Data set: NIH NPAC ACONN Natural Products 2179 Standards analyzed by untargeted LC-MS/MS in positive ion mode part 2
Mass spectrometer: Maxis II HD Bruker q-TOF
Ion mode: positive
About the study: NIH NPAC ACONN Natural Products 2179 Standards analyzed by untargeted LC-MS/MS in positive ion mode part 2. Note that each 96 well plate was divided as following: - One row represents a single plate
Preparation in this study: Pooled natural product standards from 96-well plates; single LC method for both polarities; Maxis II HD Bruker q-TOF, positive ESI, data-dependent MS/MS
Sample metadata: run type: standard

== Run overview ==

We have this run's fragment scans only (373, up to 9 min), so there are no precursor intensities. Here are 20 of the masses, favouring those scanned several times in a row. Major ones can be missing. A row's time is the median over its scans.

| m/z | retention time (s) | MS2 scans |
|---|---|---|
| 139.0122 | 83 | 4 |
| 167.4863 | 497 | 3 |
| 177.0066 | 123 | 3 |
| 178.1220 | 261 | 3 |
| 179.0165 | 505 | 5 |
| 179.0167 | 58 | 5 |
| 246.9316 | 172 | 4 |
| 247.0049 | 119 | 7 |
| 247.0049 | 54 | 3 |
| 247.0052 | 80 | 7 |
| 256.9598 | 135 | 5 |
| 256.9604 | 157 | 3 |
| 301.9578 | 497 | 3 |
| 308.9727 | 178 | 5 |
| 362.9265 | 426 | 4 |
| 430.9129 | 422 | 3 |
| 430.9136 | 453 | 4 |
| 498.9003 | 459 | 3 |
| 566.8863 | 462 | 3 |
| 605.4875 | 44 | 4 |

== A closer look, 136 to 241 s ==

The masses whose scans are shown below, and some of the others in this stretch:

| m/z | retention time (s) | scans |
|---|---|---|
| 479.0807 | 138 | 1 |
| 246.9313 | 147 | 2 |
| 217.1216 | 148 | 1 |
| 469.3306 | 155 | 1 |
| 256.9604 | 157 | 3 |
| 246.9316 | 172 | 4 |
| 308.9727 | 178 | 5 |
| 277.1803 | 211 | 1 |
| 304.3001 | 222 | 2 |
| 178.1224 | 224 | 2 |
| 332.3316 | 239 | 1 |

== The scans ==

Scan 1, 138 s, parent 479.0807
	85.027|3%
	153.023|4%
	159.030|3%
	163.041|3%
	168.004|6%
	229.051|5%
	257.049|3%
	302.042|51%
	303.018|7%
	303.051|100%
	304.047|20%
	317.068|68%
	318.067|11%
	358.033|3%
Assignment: Quercetin-3-O-glucuronide, O=C(O)C1OC(Oc2c(-c3ccc(O)c(O)c3)oc3cc(O)cc(O)c3c2=O)C(O)C(O)C1O or a close isomer (C21H18O13, [M+H]+). Likely class: Flavonoids.
Structure candidates for C21H18O13 [M+H]+, most likely first: 0.42 Quercetin-3-O-glucuronide, O=C(O)C1OC(Oc2c(-c3ccc(O)c(O)c3)oc3cc(O)cc(O)c3c2=O)C(O)C(O)C1O; 0.58 not listed

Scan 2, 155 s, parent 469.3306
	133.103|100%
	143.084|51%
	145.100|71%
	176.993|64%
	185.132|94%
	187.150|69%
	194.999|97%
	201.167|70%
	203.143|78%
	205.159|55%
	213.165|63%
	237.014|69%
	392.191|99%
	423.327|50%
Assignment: Ion formula C30H45O4+; adduct and structure open.

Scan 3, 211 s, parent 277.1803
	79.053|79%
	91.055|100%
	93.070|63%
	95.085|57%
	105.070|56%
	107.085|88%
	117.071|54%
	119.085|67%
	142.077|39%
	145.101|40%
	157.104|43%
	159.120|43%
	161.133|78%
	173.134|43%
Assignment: Ion formula C17H25O3+; adduct and structure open.

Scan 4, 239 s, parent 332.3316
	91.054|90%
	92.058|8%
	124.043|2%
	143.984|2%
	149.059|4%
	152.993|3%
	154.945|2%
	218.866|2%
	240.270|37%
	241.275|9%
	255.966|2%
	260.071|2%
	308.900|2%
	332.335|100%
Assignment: Ion formula C23H42N+; adduct and structure open. Likely class: Benzene and substituted derivatives.

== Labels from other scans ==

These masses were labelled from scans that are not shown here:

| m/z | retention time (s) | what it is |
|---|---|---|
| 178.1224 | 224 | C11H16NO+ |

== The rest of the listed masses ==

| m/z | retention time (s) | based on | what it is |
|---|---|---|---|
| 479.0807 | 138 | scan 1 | Quercetin-3-O-glucuronide or an isomer, C21H18O13 [M+H]+ |
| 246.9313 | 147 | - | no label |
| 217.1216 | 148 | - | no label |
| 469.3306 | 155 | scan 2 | C30H45O4+ |
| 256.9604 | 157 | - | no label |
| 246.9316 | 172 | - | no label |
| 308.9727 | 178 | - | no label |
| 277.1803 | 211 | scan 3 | C17H25O3+ |
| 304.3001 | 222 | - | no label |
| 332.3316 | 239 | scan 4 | C23H42N+ |